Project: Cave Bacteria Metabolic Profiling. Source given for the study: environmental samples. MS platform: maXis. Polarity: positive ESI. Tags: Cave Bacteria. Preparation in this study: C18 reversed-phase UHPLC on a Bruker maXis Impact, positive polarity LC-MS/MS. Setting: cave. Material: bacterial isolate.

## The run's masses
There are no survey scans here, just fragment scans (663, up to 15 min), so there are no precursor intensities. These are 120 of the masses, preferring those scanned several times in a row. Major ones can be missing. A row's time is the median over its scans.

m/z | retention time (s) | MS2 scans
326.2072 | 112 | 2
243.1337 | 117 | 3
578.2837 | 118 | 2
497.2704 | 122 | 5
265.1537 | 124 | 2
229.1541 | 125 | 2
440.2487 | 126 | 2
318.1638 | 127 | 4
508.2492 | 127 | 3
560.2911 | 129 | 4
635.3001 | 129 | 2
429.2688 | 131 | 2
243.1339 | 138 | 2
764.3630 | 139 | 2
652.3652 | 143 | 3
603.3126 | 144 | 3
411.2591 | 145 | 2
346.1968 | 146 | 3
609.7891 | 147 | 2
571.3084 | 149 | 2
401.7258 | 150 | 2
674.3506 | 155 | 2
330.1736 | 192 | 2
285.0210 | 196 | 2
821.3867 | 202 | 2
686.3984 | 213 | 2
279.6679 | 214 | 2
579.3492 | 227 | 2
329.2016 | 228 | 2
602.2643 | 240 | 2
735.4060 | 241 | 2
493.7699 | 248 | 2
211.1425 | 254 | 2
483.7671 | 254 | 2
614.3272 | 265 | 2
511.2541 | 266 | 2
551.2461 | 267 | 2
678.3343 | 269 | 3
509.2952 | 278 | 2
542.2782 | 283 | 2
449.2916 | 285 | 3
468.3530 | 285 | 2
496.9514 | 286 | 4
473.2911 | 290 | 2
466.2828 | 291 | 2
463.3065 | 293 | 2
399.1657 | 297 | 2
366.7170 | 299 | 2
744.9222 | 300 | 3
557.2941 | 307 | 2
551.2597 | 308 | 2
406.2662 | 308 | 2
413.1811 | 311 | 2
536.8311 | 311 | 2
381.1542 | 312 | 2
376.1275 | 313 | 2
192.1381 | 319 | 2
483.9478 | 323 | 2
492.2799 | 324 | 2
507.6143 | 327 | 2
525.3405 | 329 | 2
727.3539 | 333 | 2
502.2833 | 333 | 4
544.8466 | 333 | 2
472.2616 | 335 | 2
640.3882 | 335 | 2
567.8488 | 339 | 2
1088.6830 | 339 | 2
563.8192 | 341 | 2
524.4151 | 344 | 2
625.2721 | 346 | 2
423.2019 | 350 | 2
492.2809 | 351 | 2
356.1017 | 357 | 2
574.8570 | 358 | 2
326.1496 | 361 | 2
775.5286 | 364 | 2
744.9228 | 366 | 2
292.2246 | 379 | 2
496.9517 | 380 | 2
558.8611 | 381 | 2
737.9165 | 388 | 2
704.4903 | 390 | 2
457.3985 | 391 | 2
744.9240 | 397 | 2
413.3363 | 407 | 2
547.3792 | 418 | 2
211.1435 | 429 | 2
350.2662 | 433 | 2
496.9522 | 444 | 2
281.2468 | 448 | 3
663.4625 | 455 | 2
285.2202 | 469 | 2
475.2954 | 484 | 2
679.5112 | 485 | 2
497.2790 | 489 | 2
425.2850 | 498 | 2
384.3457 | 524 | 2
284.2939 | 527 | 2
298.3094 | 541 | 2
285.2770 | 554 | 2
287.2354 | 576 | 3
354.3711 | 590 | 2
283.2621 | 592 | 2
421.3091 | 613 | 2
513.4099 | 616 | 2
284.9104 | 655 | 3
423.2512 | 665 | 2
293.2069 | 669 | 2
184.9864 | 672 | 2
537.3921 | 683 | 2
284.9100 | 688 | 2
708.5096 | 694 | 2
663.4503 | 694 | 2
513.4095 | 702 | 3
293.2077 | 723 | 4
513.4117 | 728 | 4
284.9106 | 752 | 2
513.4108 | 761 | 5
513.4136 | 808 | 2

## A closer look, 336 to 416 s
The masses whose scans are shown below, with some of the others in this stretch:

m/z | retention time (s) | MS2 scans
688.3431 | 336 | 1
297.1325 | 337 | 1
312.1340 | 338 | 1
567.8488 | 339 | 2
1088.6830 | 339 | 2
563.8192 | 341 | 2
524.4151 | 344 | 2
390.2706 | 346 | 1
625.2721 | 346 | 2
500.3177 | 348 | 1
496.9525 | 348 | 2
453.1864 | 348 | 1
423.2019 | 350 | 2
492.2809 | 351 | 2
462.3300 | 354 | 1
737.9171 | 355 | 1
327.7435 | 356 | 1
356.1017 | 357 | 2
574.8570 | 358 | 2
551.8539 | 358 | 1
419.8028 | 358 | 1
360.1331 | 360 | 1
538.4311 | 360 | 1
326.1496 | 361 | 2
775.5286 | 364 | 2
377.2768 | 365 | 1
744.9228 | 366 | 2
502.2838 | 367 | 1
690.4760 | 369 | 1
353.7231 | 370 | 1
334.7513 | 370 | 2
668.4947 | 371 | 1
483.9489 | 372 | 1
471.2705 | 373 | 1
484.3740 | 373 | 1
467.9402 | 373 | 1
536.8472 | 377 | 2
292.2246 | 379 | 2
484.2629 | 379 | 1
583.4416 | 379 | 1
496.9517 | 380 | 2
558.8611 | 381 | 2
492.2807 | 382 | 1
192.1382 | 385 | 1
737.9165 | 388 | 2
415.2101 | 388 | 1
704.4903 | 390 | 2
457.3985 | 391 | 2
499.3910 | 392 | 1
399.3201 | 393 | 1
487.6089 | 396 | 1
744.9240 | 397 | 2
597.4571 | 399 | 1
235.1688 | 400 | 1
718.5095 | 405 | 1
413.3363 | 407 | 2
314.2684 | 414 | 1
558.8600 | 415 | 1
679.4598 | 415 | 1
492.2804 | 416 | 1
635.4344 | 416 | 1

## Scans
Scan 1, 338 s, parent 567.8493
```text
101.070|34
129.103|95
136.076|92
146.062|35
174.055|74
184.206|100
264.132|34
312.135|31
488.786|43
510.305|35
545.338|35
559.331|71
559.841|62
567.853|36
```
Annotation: Low-mass fragments fit 101.070 C4H9N2O+.

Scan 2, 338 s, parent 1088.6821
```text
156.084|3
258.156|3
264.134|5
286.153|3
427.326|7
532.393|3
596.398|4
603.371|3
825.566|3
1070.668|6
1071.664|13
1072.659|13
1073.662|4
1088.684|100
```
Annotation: Losses from the precursor: NH3 to 1071.664, H2O to 1070.668.

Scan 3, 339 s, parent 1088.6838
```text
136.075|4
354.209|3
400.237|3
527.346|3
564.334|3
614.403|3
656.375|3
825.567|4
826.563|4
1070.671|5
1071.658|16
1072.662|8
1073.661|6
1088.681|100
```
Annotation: Losses from the precursor: NH3 to 1071.658, H2O to 1070.671.

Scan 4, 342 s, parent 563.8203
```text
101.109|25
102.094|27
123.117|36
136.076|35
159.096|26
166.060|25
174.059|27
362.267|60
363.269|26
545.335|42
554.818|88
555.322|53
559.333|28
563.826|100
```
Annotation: Low-mass fragments fit 123.117 C9H15+, 101.109 C5H13N2+.

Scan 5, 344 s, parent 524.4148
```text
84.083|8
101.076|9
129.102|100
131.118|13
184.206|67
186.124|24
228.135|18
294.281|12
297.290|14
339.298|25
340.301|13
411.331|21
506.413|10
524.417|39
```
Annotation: Likely formula C28H53N5O4 ([M+H]+, ion C28H54N5O4+). Confidence 0.96. Class: Carboxylic acids and derivatives.
Assigned peaks:
129.102 C6H13N2O+
131.118 C6H15N2O+
184.206 C12H26N+
186.124 C8H16N3O2+
228.135 C10H18N3O3+
294.281 C19H36NO+
297.290 C18H37N2O+
339.298 C20H39N2O2+ loss of C8H15N3O2
411.331 C22H43N4O3+ loss of C6H11NO
524.417 C28H54N5O4+ (precursor)
Candidates for C28H53N5O4 [M+H]+, with the chance of each:
CCCCCCCCCCCC1CC(=O)NCC(=O)NC(CCCCN)C(=O)NC(C(C)CC)C(=O)N1 0.04
CCCCCCCCCCCC1CC(=O)NCC(=O)NC(CCCCN)C(=O)NC(CC(C)C)C(=O)N1 0.03
CCC(C)C1NC(=O)C(CCCCN)NC(=O)CNC(=O)CC(CCCCCCCCC(C)C)NC1=O (in silico) 0.03
none of these 0.90

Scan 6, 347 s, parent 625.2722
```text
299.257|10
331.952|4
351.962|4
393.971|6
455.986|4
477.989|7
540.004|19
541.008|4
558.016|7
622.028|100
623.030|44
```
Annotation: Ion formula probably C24H51O14P2+. A better scan would help confirm this. Much of the strong signal is not assigned to this ion.

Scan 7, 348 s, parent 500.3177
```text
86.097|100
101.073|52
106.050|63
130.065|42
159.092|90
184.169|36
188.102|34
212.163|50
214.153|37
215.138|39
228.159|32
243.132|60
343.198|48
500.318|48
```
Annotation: Low-mass fragments fit 101.073 C4H9N2O+, 86.097 C5H12N+. Often a marker: 86.097 (leucine or isoleucine immonium); isomers are possible.

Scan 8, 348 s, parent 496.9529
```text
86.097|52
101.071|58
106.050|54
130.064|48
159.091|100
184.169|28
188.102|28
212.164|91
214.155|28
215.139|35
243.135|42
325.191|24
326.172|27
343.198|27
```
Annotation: Low-mass fragments fit 101.071 C4H9N2O+, 86.097 C5H12N+. Often a marker: 86.097 (leucine or isoleucine immonium); isomers are possible.

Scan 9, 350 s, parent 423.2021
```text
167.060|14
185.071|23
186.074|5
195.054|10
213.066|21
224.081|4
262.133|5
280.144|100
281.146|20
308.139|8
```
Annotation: Tentatively CC(C)CC(NC(=O)c1cc2c(cn1)[nH]c1ccccc12)C(=O)N1CCCC1C(=O)O or a related isomer (C23H26N4O4, [M+H]+). Confidence 0.67. Class: Carboxylic acids and derivatives.
Assigned peaks:
167.060 C11H7N2+
185.071 C11H9N2O+
195.054 C12H7N2O+
213.066 C12H9N2O2+
224.081 C13H10N3O+ loss of C10H17NO3
262.133 C17H16N3+ loss of C6H11NO4
280.144 C17H18N3O+ loss of C6H9NO3
308.139 C18H18N3O2+ loss of C5H9NO2

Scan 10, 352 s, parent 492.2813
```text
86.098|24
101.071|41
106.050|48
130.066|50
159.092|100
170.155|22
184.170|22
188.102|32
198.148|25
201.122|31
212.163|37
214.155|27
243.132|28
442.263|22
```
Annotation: Low-mass fragments fit 101.071 C4H9N2O+, 86.098 C5H12N+. Often a marker: 86.098 (leucine or isoleucine immonium); isomers are possible.

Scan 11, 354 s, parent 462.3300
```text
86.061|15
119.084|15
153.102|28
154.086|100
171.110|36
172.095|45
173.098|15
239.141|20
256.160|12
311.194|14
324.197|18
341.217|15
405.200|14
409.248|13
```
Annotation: Low-mass fragments fit 86.061 C4H8NO+.

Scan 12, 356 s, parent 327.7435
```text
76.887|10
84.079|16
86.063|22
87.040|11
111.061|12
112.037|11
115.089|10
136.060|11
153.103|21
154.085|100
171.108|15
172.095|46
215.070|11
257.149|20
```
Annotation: Low-mass fragments fit 84.079 C5H10N+. Often a marker: 84.079 (lysine or pipecolate immonium); isomers are possible.

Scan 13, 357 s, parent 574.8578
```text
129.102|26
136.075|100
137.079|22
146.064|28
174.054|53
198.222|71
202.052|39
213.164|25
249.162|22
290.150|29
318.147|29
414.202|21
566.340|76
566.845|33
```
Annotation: No confident match or formula.

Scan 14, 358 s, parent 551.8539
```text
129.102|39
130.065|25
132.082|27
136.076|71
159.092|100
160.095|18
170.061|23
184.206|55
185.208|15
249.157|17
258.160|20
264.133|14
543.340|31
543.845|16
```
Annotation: No annotation.

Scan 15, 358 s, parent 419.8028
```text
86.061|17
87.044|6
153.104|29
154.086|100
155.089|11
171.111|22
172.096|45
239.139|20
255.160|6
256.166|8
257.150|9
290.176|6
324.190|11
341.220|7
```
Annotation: Low-mass fragments fit 87.044 C4H7O2+, 86.061 C4H8NO+.

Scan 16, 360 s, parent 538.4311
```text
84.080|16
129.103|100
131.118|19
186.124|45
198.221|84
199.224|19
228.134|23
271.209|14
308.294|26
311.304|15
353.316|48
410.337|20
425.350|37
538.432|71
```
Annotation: Likely formula C29H55N5O4 ([M+H]+, ion C29H56N5O4+). Confidence 0.97. Class: Carboxylic acids and derivatives.
Assigned peaks:
84.080 C5H10N+
129.103 C6H13N2O+
131.118 C6H15N2O+
186.124 C8H16N3O2+
198.221 C13H28N+
228.134 C10H18N3O3+
271.209 C19H27O+
308.294 C20H38NO+
311.304 C19H39N2O+
538.432 C29H56N5O4+ (precursor)

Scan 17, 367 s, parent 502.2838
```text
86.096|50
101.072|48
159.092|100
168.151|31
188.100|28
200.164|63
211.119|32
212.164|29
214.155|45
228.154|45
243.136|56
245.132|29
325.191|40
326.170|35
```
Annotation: Low-mass fragments fit 101.072 C4H9N2O+, 86.096 C5H12N+. Often a marker: 86.096 (leucine or isoleucine immonium); isomers are possible.

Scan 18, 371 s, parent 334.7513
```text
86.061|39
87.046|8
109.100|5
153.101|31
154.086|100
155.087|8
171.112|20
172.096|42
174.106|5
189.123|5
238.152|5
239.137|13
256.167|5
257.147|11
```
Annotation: Low-mass fragments fit 87.046 C4H7O2+, 86.061 C4H8NO+.

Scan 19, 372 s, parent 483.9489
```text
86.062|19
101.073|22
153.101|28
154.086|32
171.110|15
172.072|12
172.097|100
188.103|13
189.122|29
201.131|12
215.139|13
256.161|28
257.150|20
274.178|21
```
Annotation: Low-mass fragments fit 86.062 C4H8NO+.

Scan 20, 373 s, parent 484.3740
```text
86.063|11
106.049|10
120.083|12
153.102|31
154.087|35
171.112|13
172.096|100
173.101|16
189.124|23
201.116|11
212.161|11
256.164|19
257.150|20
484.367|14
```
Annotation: Low-mass fragments fit 106.049 C3H8NO3+.

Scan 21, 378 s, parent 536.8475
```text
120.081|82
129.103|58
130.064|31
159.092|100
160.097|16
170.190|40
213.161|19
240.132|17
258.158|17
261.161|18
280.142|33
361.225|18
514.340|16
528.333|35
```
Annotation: Low-mass fragments fit 170.190 C11H24N+.

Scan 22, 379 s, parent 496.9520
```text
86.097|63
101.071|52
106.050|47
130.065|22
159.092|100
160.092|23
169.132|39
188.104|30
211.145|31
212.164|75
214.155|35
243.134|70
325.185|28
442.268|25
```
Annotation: Low-mass fragments fit 101.071 C4H9N2O+, 86.097 C5H12N+. Often a marker: 86.097 (leucine or isoleucine immonium); isomers are possible.

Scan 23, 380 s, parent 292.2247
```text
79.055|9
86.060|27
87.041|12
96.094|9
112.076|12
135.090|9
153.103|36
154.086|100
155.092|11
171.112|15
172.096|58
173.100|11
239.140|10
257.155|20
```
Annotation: Low-mass fragments fit 86.060 C4H8NO+, 79.055 C6H7+.

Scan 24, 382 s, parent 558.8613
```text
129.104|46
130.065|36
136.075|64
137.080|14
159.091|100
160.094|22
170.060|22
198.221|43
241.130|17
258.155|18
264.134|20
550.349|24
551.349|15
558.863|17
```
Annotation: Unknown.

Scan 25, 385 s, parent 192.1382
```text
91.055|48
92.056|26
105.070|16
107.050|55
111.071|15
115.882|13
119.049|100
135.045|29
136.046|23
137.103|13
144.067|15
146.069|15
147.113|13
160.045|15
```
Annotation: Composition C12H18NO+; not identified further. Much of the strong signal is not assigned to this ion.

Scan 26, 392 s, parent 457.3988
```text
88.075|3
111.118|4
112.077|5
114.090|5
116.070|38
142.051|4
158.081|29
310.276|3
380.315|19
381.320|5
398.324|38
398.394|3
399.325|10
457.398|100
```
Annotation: Losses from the precursor: C3H9N to 398.324. Low-mass fragments fit 116.070 C5H10NO2+, 111.118 C8H15+, 88.075 C4H10NO+. Tentative formulas, best first: C26H53N2O4+ 0.33.

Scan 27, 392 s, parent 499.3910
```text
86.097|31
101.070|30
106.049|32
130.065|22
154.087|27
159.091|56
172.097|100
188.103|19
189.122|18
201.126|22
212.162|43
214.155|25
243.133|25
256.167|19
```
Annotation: Low-mass fragments fit 106.049 C3H8NO3+, 101.070 C4H9N2O+, 86.097 C5H12N+. Often a marker: 86.097 (leucine or isoleucine immonium); isomers are possible.

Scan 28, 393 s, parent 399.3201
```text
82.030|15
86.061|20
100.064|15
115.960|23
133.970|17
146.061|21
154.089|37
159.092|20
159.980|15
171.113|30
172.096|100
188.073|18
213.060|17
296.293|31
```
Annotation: Low-mass fragments fit 86.061 C4H8NO+, 82.030 C4H4NO+.

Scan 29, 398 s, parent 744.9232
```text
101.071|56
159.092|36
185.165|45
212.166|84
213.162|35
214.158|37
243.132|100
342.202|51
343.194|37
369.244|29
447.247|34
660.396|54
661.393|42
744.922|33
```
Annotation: Low-mass fragments fit 101.071 C4H9N2O+.

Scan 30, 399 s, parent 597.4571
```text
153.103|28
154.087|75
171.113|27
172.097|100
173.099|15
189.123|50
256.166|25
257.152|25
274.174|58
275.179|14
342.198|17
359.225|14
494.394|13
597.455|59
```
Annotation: No annotation.

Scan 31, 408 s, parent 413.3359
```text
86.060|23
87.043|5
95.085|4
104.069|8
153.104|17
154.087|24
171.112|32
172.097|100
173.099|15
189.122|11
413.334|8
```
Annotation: Likely formula C23H44N2O4 ([M+H]+, ion C23H45N2O4+). Confidence 0.86. Class: Fatty Acyls.
Assigned peaks:
86.060 C4H8NO+
87.043 C4H7O2+
95.085 C7H11+
153.104 C8H13N2O+
154.087 C8H12NO2+
171.112 C8H15N2O2+
172.097 C8H14NO3+
189.122 C8H17N2O3+
413.334 C23H45N2O4+ (precursor)
Candidates for C23H44N2O4 [M+H]+, with the chance of each:
CCCCCCCCCCCCCCC(=O)NCCCC(=O)NCCCC(=O)O (in silico) 0.11
none of these 0.89

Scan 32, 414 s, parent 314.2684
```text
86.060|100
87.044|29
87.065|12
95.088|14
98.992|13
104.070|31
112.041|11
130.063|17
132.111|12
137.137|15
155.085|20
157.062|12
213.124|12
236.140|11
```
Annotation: Tentatively GABA-C14:0, CCCCCCCCCCCCCC(=O)NCCCC(=O)O or a related isomer (C18H35NO3, [M+H]+). Confidence 0.58.
Assigned peaks:
86.060 C4H8NO+
87.044 C4H7O2+
104.070 C4H10NO2+
112.041 C5H6NO2+
Candidates for C18H35NO3 [M+H]+, with the chance of each:
GABA-C14:0, CCCCCCCCCCCCCC(=O)NCCCC(=O)O 0.25
none of these 0.75

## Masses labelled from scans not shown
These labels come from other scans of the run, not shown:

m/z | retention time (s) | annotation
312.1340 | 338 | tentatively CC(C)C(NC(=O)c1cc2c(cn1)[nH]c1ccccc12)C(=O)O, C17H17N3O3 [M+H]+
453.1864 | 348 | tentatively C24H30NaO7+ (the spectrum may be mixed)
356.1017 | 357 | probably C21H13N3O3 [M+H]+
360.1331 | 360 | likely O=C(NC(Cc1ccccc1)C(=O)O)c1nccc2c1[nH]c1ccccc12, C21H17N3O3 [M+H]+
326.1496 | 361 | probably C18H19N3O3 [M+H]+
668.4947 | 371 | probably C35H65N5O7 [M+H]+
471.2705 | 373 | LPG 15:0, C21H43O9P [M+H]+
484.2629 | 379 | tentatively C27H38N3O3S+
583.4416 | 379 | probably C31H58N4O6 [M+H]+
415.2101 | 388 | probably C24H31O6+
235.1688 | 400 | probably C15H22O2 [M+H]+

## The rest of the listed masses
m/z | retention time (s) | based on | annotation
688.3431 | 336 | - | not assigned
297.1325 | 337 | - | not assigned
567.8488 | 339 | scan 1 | not assigned
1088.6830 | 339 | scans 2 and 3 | not assigned
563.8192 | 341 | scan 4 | not assigned
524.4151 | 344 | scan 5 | probably C28H53N5O4 [M+H]+
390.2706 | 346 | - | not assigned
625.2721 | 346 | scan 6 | tentatively C24H51O14P2+ (the spectrum may be mixed)
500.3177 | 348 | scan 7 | not assigned
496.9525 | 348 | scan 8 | not assigned
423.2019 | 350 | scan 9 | tentatively CC(C)CC(NC(=O)c1cc2c(cn1)[nH]c1ccccc12)C(=O)N1CCCC1C(=O)O or an isomer, C23H26N4O4 [M+H]+
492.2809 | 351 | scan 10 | not assigned
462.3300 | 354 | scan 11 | not assigned
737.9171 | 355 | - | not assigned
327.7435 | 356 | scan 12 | not assigned
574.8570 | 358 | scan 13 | not assigned
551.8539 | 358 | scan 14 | not assigned
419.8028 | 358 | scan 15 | not assigned
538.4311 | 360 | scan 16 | probably C29H55N5O4 [M+H]+
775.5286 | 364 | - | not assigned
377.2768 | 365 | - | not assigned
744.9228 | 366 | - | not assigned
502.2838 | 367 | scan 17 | not assigned
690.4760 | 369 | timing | probably [M+Na]+ of the molecule that gives 668.4947 (C35H65N5O7)
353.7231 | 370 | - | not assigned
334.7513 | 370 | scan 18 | not assigned
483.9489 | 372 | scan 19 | not assigned
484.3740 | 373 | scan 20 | not assigned
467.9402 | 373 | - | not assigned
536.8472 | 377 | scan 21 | not assigned
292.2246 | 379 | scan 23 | not assigned
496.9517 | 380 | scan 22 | not assigned
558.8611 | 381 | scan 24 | not assigned
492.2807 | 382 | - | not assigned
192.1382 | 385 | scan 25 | probably C12H18NO+ (the spectrum may be mixed)
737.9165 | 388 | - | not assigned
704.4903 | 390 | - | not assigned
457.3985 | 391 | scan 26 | not assigned
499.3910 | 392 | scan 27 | not assigned
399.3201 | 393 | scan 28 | not assigned
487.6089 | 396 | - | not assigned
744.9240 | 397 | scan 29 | not assigned
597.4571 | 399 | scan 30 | not assigned
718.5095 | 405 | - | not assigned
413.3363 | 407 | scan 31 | probably C23H44N2O4 [M+H]+
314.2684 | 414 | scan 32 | tentatively GABA-C14:0 or an isomer, C18H35NO3 [M+H]+
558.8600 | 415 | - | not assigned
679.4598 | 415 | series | probably a PEG-type polymer or detergent, in a series with steps of C2H4O
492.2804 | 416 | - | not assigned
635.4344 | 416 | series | probably a PEG-type polymer or detergent, in a series with steps of C2H4O

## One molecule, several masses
- At 371 s, 2 masses probably come from one molecule, C35H65N5O7: 668.4947 [M+H]+ and 690.4760 [M+Na]+.